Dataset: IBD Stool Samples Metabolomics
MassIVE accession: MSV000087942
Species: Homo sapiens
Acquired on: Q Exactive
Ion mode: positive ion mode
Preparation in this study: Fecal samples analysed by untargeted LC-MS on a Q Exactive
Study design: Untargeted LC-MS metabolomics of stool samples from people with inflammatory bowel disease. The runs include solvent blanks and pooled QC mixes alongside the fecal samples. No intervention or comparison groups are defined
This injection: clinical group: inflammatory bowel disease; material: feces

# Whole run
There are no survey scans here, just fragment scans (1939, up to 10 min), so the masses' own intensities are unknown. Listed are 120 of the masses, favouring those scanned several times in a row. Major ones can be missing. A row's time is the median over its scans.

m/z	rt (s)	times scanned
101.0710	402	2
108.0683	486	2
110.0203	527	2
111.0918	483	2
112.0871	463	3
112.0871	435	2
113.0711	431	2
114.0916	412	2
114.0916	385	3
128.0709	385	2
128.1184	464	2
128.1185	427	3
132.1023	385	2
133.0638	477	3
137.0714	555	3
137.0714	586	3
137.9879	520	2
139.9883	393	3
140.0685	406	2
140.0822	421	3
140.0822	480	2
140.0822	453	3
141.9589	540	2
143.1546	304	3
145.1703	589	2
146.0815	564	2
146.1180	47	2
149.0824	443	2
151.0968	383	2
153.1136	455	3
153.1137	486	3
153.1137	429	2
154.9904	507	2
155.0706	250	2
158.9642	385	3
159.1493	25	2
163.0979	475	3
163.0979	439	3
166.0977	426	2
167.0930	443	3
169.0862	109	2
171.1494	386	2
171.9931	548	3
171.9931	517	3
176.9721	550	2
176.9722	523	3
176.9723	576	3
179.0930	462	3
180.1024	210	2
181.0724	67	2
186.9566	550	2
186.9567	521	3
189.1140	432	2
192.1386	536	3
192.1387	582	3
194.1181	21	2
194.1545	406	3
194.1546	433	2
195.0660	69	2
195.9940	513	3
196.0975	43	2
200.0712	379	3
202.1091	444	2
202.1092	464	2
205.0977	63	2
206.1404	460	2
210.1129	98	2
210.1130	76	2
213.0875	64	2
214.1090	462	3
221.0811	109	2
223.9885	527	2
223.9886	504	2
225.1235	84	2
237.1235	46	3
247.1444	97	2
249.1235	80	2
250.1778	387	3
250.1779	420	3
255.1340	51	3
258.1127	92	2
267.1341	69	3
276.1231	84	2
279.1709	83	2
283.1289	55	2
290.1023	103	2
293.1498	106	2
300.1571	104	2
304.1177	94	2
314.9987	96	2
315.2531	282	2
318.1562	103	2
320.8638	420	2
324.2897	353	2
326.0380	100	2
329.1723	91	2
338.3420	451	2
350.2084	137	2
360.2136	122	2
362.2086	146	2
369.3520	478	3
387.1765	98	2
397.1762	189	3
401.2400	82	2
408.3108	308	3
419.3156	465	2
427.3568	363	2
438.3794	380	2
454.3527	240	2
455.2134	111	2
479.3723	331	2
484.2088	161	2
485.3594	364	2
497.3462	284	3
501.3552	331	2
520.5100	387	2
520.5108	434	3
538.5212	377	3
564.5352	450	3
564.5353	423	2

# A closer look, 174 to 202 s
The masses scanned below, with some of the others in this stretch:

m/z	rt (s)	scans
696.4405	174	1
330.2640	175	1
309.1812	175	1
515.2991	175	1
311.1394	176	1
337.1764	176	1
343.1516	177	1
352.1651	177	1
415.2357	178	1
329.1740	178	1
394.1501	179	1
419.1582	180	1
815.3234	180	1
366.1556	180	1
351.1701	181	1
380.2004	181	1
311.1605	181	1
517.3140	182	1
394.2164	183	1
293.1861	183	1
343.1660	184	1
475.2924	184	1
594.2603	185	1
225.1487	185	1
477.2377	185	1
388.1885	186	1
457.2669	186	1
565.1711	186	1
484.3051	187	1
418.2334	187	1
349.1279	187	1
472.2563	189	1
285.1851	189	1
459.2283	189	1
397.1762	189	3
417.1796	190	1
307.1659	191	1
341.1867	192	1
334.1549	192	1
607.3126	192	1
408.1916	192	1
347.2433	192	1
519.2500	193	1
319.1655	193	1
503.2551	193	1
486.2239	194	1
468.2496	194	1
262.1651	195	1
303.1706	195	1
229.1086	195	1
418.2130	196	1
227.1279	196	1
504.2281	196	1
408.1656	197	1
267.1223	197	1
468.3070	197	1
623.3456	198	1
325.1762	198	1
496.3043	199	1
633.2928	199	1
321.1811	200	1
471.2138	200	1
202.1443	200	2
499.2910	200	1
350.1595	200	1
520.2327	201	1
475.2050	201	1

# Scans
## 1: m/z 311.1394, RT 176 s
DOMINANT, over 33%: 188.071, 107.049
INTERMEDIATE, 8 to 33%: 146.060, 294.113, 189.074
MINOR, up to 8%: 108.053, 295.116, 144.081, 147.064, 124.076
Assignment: [M+H]+ of C18H18N2O3; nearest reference O=C(O)C(Cc1c[nH]c2ccccc12)NCc1ccccc1O, or a close isomer.

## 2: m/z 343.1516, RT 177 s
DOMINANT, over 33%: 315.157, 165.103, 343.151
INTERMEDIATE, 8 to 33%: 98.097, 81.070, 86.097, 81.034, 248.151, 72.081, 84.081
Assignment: Fragments: 315.157 C15H19N6O2+, 165.103 C9H13N2O+, 98.097 C6H12N+. Ion formula probably C16H19N6O3+. Confidence 0.55.

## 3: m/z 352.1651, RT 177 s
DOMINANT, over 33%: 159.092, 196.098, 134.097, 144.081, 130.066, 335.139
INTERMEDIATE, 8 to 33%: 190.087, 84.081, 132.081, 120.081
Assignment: Likely Trp-Phe, NC(Cc1c[nH]c2ccccc12)C(=O)NC(Cc1ccccc1)C(=O)O or a close isomer (C20H21N3O3, [M+H]+). Confidence 0.74. Class: Carboxylic acids and derivatives.

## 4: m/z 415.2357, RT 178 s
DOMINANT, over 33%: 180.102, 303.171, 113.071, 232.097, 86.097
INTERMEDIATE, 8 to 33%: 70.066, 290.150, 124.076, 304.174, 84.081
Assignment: C22H31N4O4+; most likely C22H30N4O4 as [M+H]+. No structure assigned. This scan alone may not settle the call. Confidence 0.77.
Candidates for C22H30N4O4 [M+H]+, with the chance of each:
  0.25 CCC(C)C(NC(=O)C1CCCN1)C(=O)NC(Cc1c[nH]c2ccccc12)C(=O)O
  0.10 CC(C)CC(NC(=O)C1CCCN1)C(=O)NC(Cc1c[nH]c2ccccc12)C(=O)O
  0.65 not listed

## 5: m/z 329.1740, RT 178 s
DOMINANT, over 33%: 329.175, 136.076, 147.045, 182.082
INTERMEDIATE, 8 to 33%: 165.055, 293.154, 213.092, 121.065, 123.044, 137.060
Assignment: Neutral losses: 2 H2O to 293.154. Low-mass fragments fit 137.060 C8H9O2+, 136.076 C8H10NO+, 123.044 C7H7O2+, 121.065 C8H9O+.

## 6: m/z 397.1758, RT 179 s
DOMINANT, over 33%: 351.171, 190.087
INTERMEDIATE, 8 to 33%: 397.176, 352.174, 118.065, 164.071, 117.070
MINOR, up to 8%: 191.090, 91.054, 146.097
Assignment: C22H24N2O5, [M+H]+: Benazeprilat or an isomer (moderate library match). O=C(O)CN1C(=O)C(NC(CCc2ccccc2)C(=O)O)CCc2ccccc21. (Organic acids and derivatives > Carboxylic acids and derivatives)

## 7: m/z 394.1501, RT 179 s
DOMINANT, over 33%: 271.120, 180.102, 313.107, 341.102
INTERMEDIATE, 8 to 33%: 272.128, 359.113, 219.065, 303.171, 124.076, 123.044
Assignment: Fragment formulas: 313.107 C18H17O5+, 180.102 C10H14NO2+. Ion formula C19H24NO8+; adduct and structure open. Confidence 0.96.

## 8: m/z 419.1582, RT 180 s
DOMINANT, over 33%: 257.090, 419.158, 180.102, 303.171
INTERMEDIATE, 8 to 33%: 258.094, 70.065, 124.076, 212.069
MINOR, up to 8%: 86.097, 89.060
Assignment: Fragment formulas: 257.090 C12H14N2NaO3+, 180.102 C10H14NO2+. Likely Benazeprilat, O=C(O)CN1C(=O)C(NC(CCc2ccccc2)C(=O)O)CCc2ccccc21 or a close isomer (C22H24N2O5, [M+Na]+). Confidence 0.80.

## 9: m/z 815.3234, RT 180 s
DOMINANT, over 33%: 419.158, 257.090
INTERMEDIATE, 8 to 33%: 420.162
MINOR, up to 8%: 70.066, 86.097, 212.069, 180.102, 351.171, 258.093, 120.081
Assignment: Tentatively Benazeprilat, O=C(O)CN1C(=O)C(NC(CCc2ccccc2)C(=O)O)CCc2ccccc21 or a related isomer (C22H24N2O5, [2M+Na]+). Another ion of the same compound would help confirm this. Confidence 0.62.

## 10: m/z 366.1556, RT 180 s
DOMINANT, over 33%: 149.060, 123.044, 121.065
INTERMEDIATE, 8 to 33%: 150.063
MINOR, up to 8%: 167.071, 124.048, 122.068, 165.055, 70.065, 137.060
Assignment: Fragment formulas: 149.060 C9H9O2+, 123.044 C7H7O2+, 121.065 C8H9O+. C18H24NO7+; most likely C18H20O7 as [M+NH4]+. No structure assigned. Confidence 0.93.

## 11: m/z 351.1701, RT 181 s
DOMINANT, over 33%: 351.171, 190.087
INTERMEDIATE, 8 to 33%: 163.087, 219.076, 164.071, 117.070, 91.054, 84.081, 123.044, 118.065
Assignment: Fragment formulas: 219.076 C11H11N2O3+, 190.087 C11H12NO2+, 163.087 C9H11N2O+. C21H23N2O3+; most likely C21H22N2O3 as [M+H]+. No structure assigned. Confidence 0.80.

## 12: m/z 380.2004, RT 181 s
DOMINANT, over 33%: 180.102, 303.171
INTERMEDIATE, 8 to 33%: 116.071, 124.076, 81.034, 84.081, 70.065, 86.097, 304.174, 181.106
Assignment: Candidate ion formulas, none certain: C19H30N3O3S+, score 0.46. Low-mass fragments fit 124.076 C7H10NO+, 116.071 C5H10NO2+, 84.081 C5H10N+, 81.034 C5H5O+, 70.065 C4H8N+.

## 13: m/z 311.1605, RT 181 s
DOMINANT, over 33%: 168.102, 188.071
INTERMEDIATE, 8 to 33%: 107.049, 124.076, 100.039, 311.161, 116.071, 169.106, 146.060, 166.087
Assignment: C15H23N2O5+; most likely C15H22N2O5 as [M+H]+. No structure assigned. This scan alone may not settle the call. Confidence 0.79.

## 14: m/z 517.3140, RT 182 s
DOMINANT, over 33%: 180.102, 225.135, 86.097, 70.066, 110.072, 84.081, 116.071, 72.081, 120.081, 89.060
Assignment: Low-mass fragments fit 116.071 C5H10NO2+, 110.072 C5H8N3+, 86.097 C5H12N+, 84.081 C5H10N+, 70.066 C4H8N+.

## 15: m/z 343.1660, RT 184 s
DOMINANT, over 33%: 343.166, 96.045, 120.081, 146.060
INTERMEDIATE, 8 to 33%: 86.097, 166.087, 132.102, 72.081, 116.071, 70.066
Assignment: Assigned product ions: 146.060 C9H8NO+, 120.081 C8H10N+, 96.045 C5H6NO+. C19H23N2O4+; most likely C19H22N2O4 as [M+H]+. No structure assigned. Confidence 0.83. Class: Carboxylic acids and derivatives.

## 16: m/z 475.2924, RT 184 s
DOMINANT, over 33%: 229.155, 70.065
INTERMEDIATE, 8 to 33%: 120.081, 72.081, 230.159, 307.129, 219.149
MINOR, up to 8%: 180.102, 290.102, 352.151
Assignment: C25H39N4O5+; most likely C25H38N4O5 as [M+H]+. No structure assigned. Confidence 1.00. Class: Polypeptides.
Candidates for C25H38N4O5 [M+H]+, with the chance of each:
  0.08 CCC(C)C(NC(=O)C1CCCN1C(=O)C(Cc1ccccc1)NC(=O)C(N)C(C)C)C(=O)O (in silico)
  0.07 CC(C)CC(NC(=O)C1CCCN1C(=O)C(Cc1ccccc1)NC(=O)C(N)C(C)C)C(=O)O (in silico)
  0.85 not listed

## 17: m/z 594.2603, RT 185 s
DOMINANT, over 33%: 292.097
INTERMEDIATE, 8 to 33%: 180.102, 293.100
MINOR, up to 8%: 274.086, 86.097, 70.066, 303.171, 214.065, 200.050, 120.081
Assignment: Candidate ion formulas, none certain: C35H36N3O6+, score 0.13.

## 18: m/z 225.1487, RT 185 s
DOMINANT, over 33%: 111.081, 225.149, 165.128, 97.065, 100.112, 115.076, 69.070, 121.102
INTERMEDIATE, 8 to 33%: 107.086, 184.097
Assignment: Fragment formulas: 165.128 C11H17O+, 111.081 C7H11O+, 97.065 C6H9O+. C13H21O3+; most likely C13H20O3 as [M+H]+. No structure assigned. Confidence 0.93.

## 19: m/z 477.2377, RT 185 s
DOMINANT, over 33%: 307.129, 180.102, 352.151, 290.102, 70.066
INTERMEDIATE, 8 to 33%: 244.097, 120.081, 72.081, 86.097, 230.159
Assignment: Low-mass fragments fit 120.081 C8H10N+, 86.097 C5H12N+, 72.081 C4H10N+, 70.066 C4H8N+.

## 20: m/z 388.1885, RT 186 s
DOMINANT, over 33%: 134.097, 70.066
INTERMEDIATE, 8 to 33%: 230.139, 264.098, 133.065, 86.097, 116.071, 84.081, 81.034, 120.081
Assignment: Low-mass fragments fit 134.097 C9H12N+, 116.071 C5H10NO2+, 86.097 C5H12N+, 84.081 C5H10N+, 70.066 C4H8N+.

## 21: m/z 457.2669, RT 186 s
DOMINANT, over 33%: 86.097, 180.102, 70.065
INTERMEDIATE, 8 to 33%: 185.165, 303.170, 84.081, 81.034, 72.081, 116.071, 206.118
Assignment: Low-mass fragments fit 86.097 C5H12N+, 84.081 C5H10N+, 81.034 C5H5O+, 72.081 C4H10N+, 70.065 C4H8N+.

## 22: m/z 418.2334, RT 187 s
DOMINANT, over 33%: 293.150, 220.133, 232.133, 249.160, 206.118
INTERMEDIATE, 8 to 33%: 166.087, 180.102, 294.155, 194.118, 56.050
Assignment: Assigned ions: 293.150 C15H21N2O4+, 232.133 C14H18NO2+, 220.133 C13H18NO2+. Ion formula probably C22H32N3O5+. Confidence 0.56.

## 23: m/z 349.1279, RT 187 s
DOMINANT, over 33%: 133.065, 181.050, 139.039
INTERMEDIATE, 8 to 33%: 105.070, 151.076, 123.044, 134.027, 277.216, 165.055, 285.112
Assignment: C18H21O7+; most likely C18H20O7 as [M+H]+. No structure assigned. Confidence 0.91.

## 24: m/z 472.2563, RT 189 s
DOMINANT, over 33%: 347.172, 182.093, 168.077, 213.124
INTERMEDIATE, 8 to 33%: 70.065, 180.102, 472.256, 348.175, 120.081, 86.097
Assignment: Candidate ion formulas, none certain: C24H34N5O5+, score 0.15. Low-mass fragments fit 168.077 C7H10N3O2+, 120.081 C8H10N+, 86.097 C5H12N+, 70.065 C4H8N+.

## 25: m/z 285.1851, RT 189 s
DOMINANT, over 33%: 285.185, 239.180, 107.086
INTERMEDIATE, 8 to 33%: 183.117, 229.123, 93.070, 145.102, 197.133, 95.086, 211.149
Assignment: Ion formula C19H25O2+; adduct and structure open. Confidence 1.00.

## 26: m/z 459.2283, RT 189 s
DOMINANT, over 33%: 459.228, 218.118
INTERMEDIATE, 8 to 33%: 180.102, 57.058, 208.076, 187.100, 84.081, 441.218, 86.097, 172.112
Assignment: Ion formula probably C28H31N2O4+. Confidence 0.57.
Candidates for C28H30N2O4 [M+H]+, with the chance of each:
  0.22 COC(=O)c1ccc2cccc(C3(NC(=O)c4cc(OCC5CCN5C)ccc4C)CC3)c2c1
  0.78 not listed

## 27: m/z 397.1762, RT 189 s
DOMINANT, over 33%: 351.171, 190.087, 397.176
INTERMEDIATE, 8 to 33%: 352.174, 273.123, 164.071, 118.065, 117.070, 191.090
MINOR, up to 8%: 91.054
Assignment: Tentative: Benazeprilat (C22H24N2O5, [M+H]+), O=C(O)CN1C(=O)C(NC(CCc2ccccc2)C(=O)O)CCc2ccccc21, or a close isomer. Compound class: Organic acids and derivatives / Carboxylic acids and derivatives.

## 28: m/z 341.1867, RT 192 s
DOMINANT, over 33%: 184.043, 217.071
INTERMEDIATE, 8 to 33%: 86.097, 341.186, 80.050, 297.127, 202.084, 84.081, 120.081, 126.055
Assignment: Ion formula probably C20H25N2O3+. Another ion of the same compound would help confirm this.

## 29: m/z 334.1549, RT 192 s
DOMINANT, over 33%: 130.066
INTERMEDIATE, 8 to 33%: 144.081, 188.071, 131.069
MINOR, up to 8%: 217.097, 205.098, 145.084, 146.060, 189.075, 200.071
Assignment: Peaks explained: 217.097 C12H13N2O2+, 205.098 C11H13N2O2+, 188.071 C11H10NO2+, 146.060 C9H8NO+, 144.081 C10H10N+, 130.066 C9H8N+. [M+H]+ of C20H19N3O2; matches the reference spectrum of O=C(O)C(Cc1c[nH]c2ccccc12)NCc1c[nH]c2ccccc12.

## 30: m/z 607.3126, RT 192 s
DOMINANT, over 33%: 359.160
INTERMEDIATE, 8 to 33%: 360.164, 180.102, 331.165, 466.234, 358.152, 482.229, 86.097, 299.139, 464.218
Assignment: C33H43N4O7+; most likely C33H42N4O7 as [M+H]+. No structure assigned. Confidence 0.88. Class: Tetrapyrroles and derivatives.

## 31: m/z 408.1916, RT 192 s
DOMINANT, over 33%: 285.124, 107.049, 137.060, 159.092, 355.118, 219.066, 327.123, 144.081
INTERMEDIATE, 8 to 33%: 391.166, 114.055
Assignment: Ion formula probably C23H26N3O4+. Confidence 0.63.

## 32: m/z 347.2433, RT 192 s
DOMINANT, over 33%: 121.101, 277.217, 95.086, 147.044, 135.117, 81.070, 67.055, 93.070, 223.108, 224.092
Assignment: Low-mass fragments fit 135.117 C10H15+, 121.101 C9H13+, 95.086 C7H11+, 81.070 C6H9+, 67.055 C5H7+.

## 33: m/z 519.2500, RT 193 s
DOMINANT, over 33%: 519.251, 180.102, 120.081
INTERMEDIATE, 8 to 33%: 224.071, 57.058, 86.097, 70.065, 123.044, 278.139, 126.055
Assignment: Assigned product ions: 224.071 C14H10NO2+, 180.102 C10H14NO2+, 123.044 C7H7O2+, 120.081 C8H10N+, 86.097 C5H12N+, 70.065 C4H8N+. Ion formula probably C30H35N2O6+. Confidence 0.55.
Candidates for C30H34N2O6 [M+H]+, with the chance of each:
  0.10 O=C(COc1ccccc1)NC(Cc1ccccc1)C(O)C(O)C1CCCN1C(=O)COc1ccccc1
  0.90 not listed

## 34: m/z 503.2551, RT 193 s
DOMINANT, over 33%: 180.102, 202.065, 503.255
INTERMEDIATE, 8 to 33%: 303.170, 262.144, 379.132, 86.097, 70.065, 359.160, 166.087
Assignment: Low-mass fragments fit 86.097 C5H12N+, 70.065 C4H8N+.

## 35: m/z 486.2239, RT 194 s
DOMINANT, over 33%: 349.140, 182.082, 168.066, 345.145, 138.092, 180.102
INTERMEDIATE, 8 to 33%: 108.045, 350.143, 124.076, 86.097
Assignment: Candidate ion formulas, none certain: C25H32N3O7+, score 0.42. Low-mass fragments fit 168.066 C8H10NO3+, 138.092 C8H12NO+, 124.076 C7H10NO+, 108.045 C6H6NO+, 86.097 C5H12N+.

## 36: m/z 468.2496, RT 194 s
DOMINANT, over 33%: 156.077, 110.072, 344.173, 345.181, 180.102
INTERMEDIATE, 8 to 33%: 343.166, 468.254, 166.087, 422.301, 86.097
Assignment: Ion formula probably C26H34N3O5+. Confidence 0.78.

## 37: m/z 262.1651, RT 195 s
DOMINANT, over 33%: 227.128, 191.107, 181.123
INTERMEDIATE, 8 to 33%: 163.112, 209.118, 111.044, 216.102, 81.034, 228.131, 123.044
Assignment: Fragments: 227.128 C12H19O4+, 209.118 C12H17O3+, 191.107 C12H15O2+, 181.123 C11H17O2+, 163.112 C11H15O+, 111.044 C6H7O2+. Ion formula C12H24NO5+; adduct and structure open. Confidence 1.00.

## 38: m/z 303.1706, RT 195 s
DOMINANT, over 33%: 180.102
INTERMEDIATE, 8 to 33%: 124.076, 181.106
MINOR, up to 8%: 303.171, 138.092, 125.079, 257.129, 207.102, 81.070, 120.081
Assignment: Ion formula probably C17H23N2O3+. Confidence 0.53.

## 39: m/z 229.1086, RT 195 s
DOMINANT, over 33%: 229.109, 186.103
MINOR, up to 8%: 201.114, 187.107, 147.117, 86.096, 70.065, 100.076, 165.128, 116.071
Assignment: Fragment formulas: 201.114 C11H13N4+, 186.103 C11H12N3+, 70.065 C4H8N+. Ion formula probably C12H13N4O+. Confidence 0.72.
Candidates for C12H12N4O [M+H]+, with the chance of each:
  0.39 CC1(C)CC2(C)OC(=N)C1(C#N)C2(C#N)C#N
  0.61 not listed

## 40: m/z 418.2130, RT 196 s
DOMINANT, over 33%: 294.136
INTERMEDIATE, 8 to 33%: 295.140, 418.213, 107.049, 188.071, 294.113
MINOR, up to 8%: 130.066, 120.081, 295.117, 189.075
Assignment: Candidate ion formulas, none certain: C25H28N3O3+, score 0.41. Low-mass fragments fit 130.066 C9H8N+, 107.049 C7H7O+.

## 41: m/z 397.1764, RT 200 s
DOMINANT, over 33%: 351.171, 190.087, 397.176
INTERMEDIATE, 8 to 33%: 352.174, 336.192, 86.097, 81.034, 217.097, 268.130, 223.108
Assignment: Likely Benazeprilat, O=C(O)CN1C(=O)C(NC(CCc2ccccc2)C(=O)O)CCc2ccccc21 or a close isomer (C22H24N2O5, [M+H]+). Confidence 0.80. Class: Carboxylic acids and derivatives.

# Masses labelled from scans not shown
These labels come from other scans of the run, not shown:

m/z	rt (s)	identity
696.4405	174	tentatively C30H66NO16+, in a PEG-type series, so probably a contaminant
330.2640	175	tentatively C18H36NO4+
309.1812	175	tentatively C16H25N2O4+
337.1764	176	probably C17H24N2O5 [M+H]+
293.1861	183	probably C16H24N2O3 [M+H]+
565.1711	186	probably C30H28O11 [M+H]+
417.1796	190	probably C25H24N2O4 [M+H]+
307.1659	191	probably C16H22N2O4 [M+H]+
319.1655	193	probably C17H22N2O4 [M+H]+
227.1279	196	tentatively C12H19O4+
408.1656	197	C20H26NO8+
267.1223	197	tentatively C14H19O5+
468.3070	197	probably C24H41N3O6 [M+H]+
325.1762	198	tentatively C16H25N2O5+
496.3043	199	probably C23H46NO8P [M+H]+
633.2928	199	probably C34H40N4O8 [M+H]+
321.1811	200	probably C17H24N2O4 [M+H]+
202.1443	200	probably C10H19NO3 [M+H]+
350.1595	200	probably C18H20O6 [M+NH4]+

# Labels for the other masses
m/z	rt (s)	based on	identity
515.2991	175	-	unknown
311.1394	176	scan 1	tentatively O=C(O)C(Cc1c[nH]c2ccccc12)NCc1ccccc1O or an isomer, C18H18N2O3 [M+H]+
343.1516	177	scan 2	tentatively C16H19N6O3+
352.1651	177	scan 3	likely Trp-Phe or an isomer, C20H21N3O3 [M+H]+
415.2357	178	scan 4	probably C22H30N4O4 [M+H]+
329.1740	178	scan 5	unknown
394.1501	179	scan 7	C19H24NO8+
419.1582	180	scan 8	likely Benazeprilat or an isomer, C22H24N2O5 [M+Na]+
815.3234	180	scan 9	tentatively Benazeprilat or an isomer, C22H24N2O5 [2M+Na]+
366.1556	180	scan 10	probably C18H20O7 [M+NH4]+
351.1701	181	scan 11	probably C21H22N2O3 [M+H]+
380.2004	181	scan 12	unknown
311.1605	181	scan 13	probably C15H22N2O5 [M+H]+
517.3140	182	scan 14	unknown
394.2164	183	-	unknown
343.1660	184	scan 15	probably C19H22N2O4 [M+H]+
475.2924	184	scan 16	probably C25H38N4O5 [M+H]+
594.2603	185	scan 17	unknown
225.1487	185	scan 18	probably C13H20O3 [M+H]+
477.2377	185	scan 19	unknown
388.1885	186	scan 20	unknown
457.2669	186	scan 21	unknown
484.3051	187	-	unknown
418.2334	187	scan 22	tentatively C22H32N3O5+
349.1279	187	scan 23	probably C18H20O7 [M+H]+
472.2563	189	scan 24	unknown
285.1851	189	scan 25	C19H25O2+
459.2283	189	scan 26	tentatively C28H31N2O4+
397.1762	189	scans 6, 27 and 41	likely Benazeprilat or an isomer, C22H24N2O5 [M+H]+
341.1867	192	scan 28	tentatively C20H25N2O3+
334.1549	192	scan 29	putatively O=C(O)C(Cc1c[nH]c2ccccc12)NCc1c[nH]c2ccccc12, C20H19N3O2 [M+H]+
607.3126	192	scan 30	probably C33H42N4O7 [M+H]+
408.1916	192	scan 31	tentatively C23H26N3O4+
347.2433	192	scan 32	unknown
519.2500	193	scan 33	tentatively C30H35N2O6+
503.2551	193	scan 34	unknown
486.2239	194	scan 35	unknown
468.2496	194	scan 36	tentatively C26H34N3O5+
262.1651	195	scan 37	C12H24NO5+
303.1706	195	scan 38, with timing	probably [M+H-H2O]+ of the molecule that gives 321.1811 (C17H24N2O4)
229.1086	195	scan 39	tentatively C12H13N4O+
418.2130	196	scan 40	unknown
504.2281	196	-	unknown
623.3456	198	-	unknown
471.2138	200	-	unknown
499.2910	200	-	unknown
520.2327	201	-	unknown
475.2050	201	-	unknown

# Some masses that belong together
- At 200 s, 2 masses probably come from one molecule, C17H24N2O4: 321.1811 [M+H]+ and 303.1706 [M+H-H2O]+.